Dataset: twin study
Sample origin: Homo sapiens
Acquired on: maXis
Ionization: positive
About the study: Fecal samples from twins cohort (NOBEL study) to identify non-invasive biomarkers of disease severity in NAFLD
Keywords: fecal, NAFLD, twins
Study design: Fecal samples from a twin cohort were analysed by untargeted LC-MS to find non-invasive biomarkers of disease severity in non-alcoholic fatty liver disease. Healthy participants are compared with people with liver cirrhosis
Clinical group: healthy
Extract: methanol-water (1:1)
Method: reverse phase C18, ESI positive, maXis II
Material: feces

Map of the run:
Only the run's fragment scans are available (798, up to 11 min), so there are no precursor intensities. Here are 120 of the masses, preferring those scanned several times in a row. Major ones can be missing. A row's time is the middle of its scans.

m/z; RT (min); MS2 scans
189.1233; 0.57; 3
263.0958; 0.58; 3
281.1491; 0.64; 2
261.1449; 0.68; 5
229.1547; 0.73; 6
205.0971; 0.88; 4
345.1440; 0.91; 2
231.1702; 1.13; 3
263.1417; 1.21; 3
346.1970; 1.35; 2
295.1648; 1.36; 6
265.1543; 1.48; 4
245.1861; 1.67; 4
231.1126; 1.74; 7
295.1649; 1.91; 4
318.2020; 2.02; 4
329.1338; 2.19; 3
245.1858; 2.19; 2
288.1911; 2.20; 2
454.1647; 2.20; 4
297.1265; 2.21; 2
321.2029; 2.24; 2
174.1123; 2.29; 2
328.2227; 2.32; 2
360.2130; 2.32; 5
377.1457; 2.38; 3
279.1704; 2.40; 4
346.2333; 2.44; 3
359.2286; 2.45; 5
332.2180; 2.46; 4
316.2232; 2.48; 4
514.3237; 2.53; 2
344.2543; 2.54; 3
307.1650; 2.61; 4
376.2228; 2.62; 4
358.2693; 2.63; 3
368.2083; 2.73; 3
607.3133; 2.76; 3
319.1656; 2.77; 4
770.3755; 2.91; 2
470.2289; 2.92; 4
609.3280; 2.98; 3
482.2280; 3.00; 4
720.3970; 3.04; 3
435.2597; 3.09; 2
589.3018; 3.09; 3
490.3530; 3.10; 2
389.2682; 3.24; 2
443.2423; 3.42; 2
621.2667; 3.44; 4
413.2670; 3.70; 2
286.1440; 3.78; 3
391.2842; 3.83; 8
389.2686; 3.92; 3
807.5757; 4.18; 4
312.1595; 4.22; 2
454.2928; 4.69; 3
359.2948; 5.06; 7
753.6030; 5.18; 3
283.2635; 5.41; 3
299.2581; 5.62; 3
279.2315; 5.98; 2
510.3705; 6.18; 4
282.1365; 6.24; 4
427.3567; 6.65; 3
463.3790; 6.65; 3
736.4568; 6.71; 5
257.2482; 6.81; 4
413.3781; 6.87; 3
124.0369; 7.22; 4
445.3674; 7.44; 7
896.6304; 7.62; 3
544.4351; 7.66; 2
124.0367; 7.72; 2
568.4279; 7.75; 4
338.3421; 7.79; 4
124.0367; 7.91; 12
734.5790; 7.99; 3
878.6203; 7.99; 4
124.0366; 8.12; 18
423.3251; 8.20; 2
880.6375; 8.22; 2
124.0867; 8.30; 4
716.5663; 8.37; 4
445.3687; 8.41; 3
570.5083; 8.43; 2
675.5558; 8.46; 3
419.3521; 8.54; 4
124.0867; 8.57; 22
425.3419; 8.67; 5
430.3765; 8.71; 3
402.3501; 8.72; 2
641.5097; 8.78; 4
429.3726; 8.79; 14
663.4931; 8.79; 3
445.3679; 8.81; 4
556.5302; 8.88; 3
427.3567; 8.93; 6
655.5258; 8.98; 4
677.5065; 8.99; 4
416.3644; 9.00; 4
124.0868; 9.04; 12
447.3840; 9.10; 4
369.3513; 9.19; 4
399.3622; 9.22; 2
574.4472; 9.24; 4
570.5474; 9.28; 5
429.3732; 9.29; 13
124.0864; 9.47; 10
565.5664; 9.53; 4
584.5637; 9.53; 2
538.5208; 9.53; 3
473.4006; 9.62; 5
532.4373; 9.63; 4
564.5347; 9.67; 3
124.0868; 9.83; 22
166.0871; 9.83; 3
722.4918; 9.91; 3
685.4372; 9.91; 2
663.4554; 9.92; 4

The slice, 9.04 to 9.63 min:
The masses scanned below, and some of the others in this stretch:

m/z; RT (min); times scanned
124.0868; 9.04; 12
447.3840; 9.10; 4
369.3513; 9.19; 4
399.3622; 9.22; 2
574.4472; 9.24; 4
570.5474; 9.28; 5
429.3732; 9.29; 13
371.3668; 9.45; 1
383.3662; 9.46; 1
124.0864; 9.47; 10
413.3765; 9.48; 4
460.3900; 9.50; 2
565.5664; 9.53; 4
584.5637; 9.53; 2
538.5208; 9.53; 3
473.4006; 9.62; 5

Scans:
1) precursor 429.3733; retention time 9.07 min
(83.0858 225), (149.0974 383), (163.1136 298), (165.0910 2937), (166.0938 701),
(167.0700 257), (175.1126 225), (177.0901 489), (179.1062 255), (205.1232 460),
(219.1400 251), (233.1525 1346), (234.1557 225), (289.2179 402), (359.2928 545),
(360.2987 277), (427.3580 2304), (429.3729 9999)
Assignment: Ion formula probably C29H49O2+.

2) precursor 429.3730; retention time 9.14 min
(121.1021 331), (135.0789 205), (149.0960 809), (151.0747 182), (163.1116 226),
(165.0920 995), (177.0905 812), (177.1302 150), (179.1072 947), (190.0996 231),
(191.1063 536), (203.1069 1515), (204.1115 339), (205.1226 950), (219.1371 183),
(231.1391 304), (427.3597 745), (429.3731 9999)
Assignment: C29H49O2+; most likely C29H48O2 as [M+H]+. No structure assigned.
Fragment ions: 429.3731 precursor; 219.1371 C14H19O2+; 205.1226 C13H17O2+; 203.1069 C13H15O2+; 191.1063 C12H15O2+; 190.0996 C12H14O2+•; 179.1072 C11H15O2+; 177.0905 C11H13O2+; 165.0920 C10H13O2+; 163.1116 C11H15O+; 151.0747 C9H11O2+; 149.0960 C10H13O+; 121.1021 C9H13+

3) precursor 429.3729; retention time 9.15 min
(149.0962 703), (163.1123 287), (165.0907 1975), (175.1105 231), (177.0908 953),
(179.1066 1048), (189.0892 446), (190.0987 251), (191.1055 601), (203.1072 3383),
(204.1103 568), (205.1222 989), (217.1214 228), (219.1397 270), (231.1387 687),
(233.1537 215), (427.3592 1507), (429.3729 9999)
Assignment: C29H49O2+; most likely C29H48O2 as [M+H]+. No structure assigned.
Fragment ions: 429.3729 precursor; 233.1537 C15H21O2+ (loss of C14H28); 231.1387 C15H19O2+ (loss of C14H30); 217.1214 C14H17O2+; 205.1222 C13H17O2+; 203.1072 C13H15O2+; 179.1066 C11H15O2+; 177.0908 C11H13O2+; 165.0907 C10H13O2+; 163.1123 C11H15O+; 149.0962 C10H13O+

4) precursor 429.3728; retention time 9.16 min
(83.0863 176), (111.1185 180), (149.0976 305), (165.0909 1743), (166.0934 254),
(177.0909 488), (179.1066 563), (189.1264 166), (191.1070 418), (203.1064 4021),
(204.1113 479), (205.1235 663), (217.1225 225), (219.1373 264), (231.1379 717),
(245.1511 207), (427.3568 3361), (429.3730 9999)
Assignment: C29H49O2+; most likely C29H48O2 as [M+H]+. No structure assigned. Class: Prenol lipids.
Fragment ions: 429.3730 precursor; 231.1379 C15H19O2+ (loss of C14H30); 219.1373 C14H19O2+; 217.1225 C14H17O2+; 203.1064 C13H15O2+; 191.1070 C12H15O2+; 189.1264 C13H17O+; 179.1066 C11H15O2+; 177.0909 C11H13O2+; 165.0909 C10H13O2+; 83.0863 C6H11+

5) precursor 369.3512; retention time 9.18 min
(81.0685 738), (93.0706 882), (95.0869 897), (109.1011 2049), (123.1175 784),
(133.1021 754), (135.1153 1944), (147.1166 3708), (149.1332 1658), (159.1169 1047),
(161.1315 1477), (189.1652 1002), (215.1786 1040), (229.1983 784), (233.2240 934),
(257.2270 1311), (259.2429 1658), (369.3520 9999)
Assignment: Tentatively Cholesterol, CC(C)CCCC(C)C1CCC2C3CC=C4CC(O)CCC4(C)C3CCC12C (C27H46O, [M+H-H2O]+). Class: Steroids and steroid derivatives.
Fragment ions: 369.3520 precursor; 259.2429 C19H31+ (loss of C8H14); 257.2270 C19H29+ (loss of C8H16); 215.1786 C16H23+ (loss of C11H22); 161.1315 C12H17+; 159.1169 C12H15+; 149.1332 C11H17+; 147.1166 C11H15+; 133.1021 C10H13+; 123.1175 C9H15+; 109.1011 C8H13+; 93.0706 C7H9+
Candidates for C27H46O [M+H-H2O]+, with the chance of each: 59% Cholesterol, CC(C)CCCC(C)C1CCC2C3CC=C4CC(O)CCC4(C)C3CCC12C; 41% other

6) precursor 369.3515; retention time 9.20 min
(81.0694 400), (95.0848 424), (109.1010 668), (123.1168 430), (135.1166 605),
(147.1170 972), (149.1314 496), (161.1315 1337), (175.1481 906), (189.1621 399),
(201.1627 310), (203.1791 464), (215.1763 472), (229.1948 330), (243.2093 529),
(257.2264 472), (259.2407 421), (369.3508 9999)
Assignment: Tentatively Cholesterol, CC(C)CCCC(C)C1CCC2C3CC=C4CC(O)CCC4(C)C3CCC12C (C27H46O, [M+H-H2O]+). Class: Steroids and steroid derivatives.
Fragment ions: 369.3508 precursor; 257.2264 C19H29+ (loss of C8H16); 229.1948 C17H25+ (loss of C10H20); 203.1791 C15H23+ (loss of C12H22); 175.1481 C13H19+ (loss of C14H26); 147.1170 C11H15+; 135.1166 C10H15+; 123.1168 C9H15+; 109.1010 C8H13+; 95.0848 C7H11+; 81.0694 C6H9+
Candidates for C27H46O [M+H-H2O]+, with the chance of each: 60% Cholesterol, CC(C)CCCC(C)C1CCC2C3CC=C4CC(O)CCC4(C)C3CCC12C; 40% other

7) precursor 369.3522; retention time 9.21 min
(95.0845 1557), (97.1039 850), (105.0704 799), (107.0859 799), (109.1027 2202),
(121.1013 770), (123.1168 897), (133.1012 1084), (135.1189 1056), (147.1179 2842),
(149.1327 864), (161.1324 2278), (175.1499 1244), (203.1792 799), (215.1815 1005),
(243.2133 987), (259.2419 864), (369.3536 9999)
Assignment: Composition C27H45+; not identified further.

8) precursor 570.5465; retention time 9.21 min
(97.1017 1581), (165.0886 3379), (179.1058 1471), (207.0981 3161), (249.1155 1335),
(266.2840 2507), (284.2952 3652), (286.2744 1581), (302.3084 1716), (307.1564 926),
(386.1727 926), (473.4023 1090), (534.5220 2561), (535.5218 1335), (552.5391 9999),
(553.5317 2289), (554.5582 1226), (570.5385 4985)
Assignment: Ion formula probably C35H72NO4+.

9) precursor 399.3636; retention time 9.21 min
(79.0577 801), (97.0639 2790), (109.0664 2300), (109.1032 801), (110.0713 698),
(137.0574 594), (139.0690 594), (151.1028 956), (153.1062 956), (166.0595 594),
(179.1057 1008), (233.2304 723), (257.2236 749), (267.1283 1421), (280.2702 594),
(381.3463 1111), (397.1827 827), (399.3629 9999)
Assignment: Composition C28H47O+; not identified further. This scan alone may not settle the call.

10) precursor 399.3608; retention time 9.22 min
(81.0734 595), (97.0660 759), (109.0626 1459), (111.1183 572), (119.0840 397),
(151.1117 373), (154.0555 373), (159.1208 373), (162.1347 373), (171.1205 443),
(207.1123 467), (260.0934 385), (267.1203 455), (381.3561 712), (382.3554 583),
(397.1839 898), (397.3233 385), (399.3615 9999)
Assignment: Composition C28H47O+; not identified further. This scan alone may not settle the call.

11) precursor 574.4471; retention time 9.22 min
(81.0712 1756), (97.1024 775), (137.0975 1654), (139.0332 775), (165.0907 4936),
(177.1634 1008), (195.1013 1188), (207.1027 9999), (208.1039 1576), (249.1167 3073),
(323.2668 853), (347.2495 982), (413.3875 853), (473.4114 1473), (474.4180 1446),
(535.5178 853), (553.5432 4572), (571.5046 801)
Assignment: Ion formula probably C35H60NO5+.

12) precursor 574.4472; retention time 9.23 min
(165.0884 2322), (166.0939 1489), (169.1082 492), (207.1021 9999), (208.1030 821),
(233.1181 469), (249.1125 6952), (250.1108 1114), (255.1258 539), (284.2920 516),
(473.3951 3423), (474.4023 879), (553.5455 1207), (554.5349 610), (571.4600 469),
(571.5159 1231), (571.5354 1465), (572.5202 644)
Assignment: Ion formula probably C35H60NO5+.
Fragment ions: 249.1125 C14H17O4+; 233.1181 C14H17O3+; 207.1021 C12H15O3+

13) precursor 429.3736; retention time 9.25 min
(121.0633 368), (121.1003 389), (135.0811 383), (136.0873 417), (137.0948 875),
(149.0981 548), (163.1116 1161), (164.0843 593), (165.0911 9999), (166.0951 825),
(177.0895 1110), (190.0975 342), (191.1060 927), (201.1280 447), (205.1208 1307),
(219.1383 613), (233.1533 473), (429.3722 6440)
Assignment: C29H49O2+; most likely C29H48O2 as [M+H]+. No structure assigned.
Fragment ions: 429.3722 precursor; 233.1533 C15H21O2+ (loss of C14H28); 219.1383 C14H19O2+; 201.1280 C14H17O+; 191.1060 C12H15O2+; 165.0911 C10H13O2+; 163.1116 C11H15O+

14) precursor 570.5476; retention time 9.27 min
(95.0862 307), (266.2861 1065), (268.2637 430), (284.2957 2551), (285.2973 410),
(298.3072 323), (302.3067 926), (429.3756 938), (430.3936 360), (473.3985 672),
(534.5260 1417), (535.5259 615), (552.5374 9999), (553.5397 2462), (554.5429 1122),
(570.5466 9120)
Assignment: Ion formula probably C35H72NO4+. This scan alone may not settle the call.

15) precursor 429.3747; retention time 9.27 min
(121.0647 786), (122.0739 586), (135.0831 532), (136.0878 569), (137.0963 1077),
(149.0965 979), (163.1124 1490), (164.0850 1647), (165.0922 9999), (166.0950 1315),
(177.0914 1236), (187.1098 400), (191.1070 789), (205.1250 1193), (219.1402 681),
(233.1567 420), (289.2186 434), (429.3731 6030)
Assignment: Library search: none. No confident formula. Low-mass fragments fit 149.0965 C10H13O+, 137.0963 C9H13O+, 121.0647 C8H9O+.

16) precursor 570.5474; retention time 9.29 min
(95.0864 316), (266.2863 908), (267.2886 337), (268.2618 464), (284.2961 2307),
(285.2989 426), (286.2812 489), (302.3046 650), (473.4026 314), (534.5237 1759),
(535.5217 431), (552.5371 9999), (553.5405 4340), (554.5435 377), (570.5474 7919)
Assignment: Composition C35H72NO4+; not identified further.

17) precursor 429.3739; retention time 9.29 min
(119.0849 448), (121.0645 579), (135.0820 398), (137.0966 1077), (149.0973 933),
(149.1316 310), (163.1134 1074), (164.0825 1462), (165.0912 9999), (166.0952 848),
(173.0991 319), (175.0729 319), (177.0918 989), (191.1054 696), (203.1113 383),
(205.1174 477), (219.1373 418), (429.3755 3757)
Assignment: C29H49O2+; most likely C29H48O2 as [M+H]+. No structure assigned. Class: Prenol lipids.
Fragment ions: 429.3755 precursor; 219.1373 C14H19O2+; 177.0918 C11H13O2+; 165.0912 C10H13O2+; 164.0825 C10H12O2+•; 137.0966 C9H13O+; 121.0645 C8H9O+; 119.0849 C9H11+

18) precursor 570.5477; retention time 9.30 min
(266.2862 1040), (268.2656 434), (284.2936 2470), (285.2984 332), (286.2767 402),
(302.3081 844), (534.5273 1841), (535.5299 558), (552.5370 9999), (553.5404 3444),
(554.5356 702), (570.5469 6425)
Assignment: A weak lead: Cer 35:0;O3, C35H71NO4, [M+H]+.
Fragment ions: 570.5469 precursor; 552.5370 C35H70NO3+ (loss of H2O)

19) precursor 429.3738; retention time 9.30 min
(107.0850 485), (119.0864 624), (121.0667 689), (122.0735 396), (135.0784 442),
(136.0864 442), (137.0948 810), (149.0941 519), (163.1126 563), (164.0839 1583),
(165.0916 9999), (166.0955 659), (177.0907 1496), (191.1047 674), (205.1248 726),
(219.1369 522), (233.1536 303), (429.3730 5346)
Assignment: C29H49O2+; most likely C29H48O2 as [M+H]+. No structure assigned.
Fragment ions: 429.3730 precursor; 177.0907 C11H13O2+; 165.0916 C10H13O2+; 164.0839 C10H12O2+•; 163.1126 C11H15O+; 119.0864 C9H11+; 107.0850 C8H11+

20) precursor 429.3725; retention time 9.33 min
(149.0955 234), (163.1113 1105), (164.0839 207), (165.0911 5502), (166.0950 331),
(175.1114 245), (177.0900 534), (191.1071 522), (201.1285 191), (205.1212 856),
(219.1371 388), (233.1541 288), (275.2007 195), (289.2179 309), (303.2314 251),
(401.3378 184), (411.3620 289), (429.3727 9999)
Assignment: C29H49O2+; most likely C29H48O2 as [M+H]+. No structure assigned.
Fragment ions: 429.3727 precursor; 411.3620 C29H47O+ (loss of H2O); 303.2314 C20H31O2+ (loss of C9H18); 233.1541 C15H21O2+ (loss of C14H28); 219.1371 C14H19O2+; 191.1071 C12H15O2+; 175.1114 C12H15O+; 165.0911 C10H13O2+; 163.1113 C11H15O+; 149.0955 C10H13O+

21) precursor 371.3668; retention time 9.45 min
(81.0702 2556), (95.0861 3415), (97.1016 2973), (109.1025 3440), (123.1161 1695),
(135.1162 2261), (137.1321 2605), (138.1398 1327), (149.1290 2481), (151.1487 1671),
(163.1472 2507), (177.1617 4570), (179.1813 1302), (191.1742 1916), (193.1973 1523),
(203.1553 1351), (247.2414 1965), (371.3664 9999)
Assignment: Composition C27H47+; not identified further.

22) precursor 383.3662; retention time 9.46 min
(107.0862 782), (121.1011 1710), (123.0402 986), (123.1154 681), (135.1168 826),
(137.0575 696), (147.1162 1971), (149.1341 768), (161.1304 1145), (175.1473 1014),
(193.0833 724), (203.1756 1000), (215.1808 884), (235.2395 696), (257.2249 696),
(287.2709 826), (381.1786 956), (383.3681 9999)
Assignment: Ion formula probably C28H47+. This scan alone may not settle the call.

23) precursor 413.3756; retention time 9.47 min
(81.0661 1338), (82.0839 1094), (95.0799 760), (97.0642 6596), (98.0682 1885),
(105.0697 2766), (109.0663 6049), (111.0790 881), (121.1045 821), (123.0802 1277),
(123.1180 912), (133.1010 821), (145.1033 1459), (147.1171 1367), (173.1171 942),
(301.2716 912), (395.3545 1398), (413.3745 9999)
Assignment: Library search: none. No confident formula. Low-mass fragments fit 173.1171 C9H17O3+, 147.1171 C11H15+, 133.1010 C10H13+, 123.0802 C8H11O+, 105.0697 C8H9+.

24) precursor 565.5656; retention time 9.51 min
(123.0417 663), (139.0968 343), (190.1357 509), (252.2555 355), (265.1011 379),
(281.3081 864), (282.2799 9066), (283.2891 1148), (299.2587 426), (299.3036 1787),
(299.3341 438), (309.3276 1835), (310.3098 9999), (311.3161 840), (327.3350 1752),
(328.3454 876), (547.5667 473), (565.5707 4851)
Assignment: [M+H]+ of C36H72N2O2; probably N-[2-(hexadecanoylamino)ethyl]octadecanamide, CCCCCCCCCCCCCCCCCC(=O)NCCNC(=O)CCCCCCCCCCCCCCC or a near isomer.
Fragment ions: 565.5707 precursor; 310.3098 C20H40NO+; 282.2799 C18H36NO+

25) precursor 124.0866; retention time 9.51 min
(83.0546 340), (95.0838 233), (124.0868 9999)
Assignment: Composition C6H10N3+; not identified further. This scan alone may not settle the call.

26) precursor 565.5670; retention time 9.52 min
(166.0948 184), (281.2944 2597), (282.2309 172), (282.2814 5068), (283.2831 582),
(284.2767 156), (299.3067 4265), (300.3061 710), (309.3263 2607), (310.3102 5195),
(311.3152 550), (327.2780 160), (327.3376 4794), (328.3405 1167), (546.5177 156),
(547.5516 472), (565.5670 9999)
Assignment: [M+H]+ of C36H72N2O2; probably N-[2-(hexadecanoylamino)ethyl]octadecanamide, CCCCCCCCCCCCCCCCCC(=O)NCCNC(=O)CCCCCCCCCCCCCCC or a near isomer.
Fragment ions: 565.5670 precursor; 327.3376 C20H43N2O+; 310.3102 C20H40NO+; 309.3263 C20H41N2+; 299.3067 C18H39N2O+; 281.2944 C18H37N2+

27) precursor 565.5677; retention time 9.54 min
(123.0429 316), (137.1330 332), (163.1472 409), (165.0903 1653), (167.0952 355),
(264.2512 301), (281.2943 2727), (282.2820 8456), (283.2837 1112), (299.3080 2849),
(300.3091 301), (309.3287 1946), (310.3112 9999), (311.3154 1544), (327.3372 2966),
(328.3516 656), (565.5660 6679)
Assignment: [M+H]+ of C36H72N2O2; probably N-[2-(hexadecanoylamino)ethyl]octadecanamide, CCCCCCCCCCCCCCCCCC(=O)NCCNC(=O)CCCCCCCCCCCCCCC or a near isomer. This scan alone may not settle the call.
Fragment ions: 565.5660 precursor; 327.3372 C20H43N2O+; 310.3112 C20H40NO+; 281.2943 C18H37N2+; 165.0903 C10H13O2+; 163.1472 C12H19+

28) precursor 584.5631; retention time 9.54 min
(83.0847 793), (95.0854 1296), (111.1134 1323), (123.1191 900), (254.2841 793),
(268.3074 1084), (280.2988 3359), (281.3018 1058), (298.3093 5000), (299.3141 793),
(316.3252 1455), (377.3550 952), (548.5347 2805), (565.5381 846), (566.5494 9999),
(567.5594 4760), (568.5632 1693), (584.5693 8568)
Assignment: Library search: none. No confident formula. Low-mass fragments fit 95.0854 C7H11+.

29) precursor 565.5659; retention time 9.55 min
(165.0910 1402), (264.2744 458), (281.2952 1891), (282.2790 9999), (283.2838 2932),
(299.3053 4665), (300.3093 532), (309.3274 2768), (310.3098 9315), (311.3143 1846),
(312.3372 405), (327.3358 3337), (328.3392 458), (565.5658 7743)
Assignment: [M+H]+ of C36H72N2O2; probably N-[2-(hexadecanoylamino)ethyl]octadecanamide, CCCCCCCCCCCCCCCCCC(=O)NCCNC(=O)CCCCCCCCCCCCCCC or a near isomer.
Fragment ions: 565.5658 precursor; 310.3098 C20H40NO+; 309.3274 C20H41N2+; 299.3053 C18H39N2O+; 282.2790 C18H36NO+; 281.2952 C18H37N2+; 165.0910 C10H13O2+

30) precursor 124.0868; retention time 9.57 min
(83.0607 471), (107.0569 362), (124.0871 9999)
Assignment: Composition C6H10N3+; not identified further. This scan alone may not settle the call.
Fragment ions: 124.0871 precursor; 83.0607 C4H7N2+ (loss of C2H3N)

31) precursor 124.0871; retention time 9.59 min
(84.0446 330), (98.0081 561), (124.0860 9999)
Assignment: Composition C6H10N3+; not identified further. This scan alone may not settle the call.

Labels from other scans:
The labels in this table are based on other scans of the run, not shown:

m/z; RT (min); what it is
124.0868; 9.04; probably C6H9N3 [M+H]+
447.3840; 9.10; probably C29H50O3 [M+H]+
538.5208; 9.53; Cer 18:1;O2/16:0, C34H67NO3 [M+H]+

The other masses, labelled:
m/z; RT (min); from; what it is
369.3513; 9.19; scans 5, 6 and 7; tentatively Cholesterol, C27H46O [M+H-H2O]+
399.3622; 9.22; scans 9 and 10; probably C28H47O+
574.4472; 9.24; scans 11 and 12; tentatively C35H60NO5+
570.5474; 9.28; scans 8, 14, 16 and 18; tentatively Cer 35:0;O3, C35H71NO4 [M+H]+
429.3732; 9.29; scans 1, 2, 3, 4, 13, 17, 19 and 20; probably C29H48O2 [M+H]+
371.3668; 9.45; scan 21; probably C27H47+
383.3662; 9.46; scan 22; tentatively C28H47+
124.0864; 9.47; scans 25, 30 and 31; probably C6H10N3+
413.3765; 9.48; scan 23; unassigned
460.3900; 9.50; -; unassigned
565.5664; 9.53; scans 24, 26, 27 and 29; likely N-[2-(hexadecanoylamino)ethyl]octadecanamide or an isomer, C36H72N2O2 [M+H]+, usually a lab contaminant
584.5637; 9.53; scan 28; unassigned
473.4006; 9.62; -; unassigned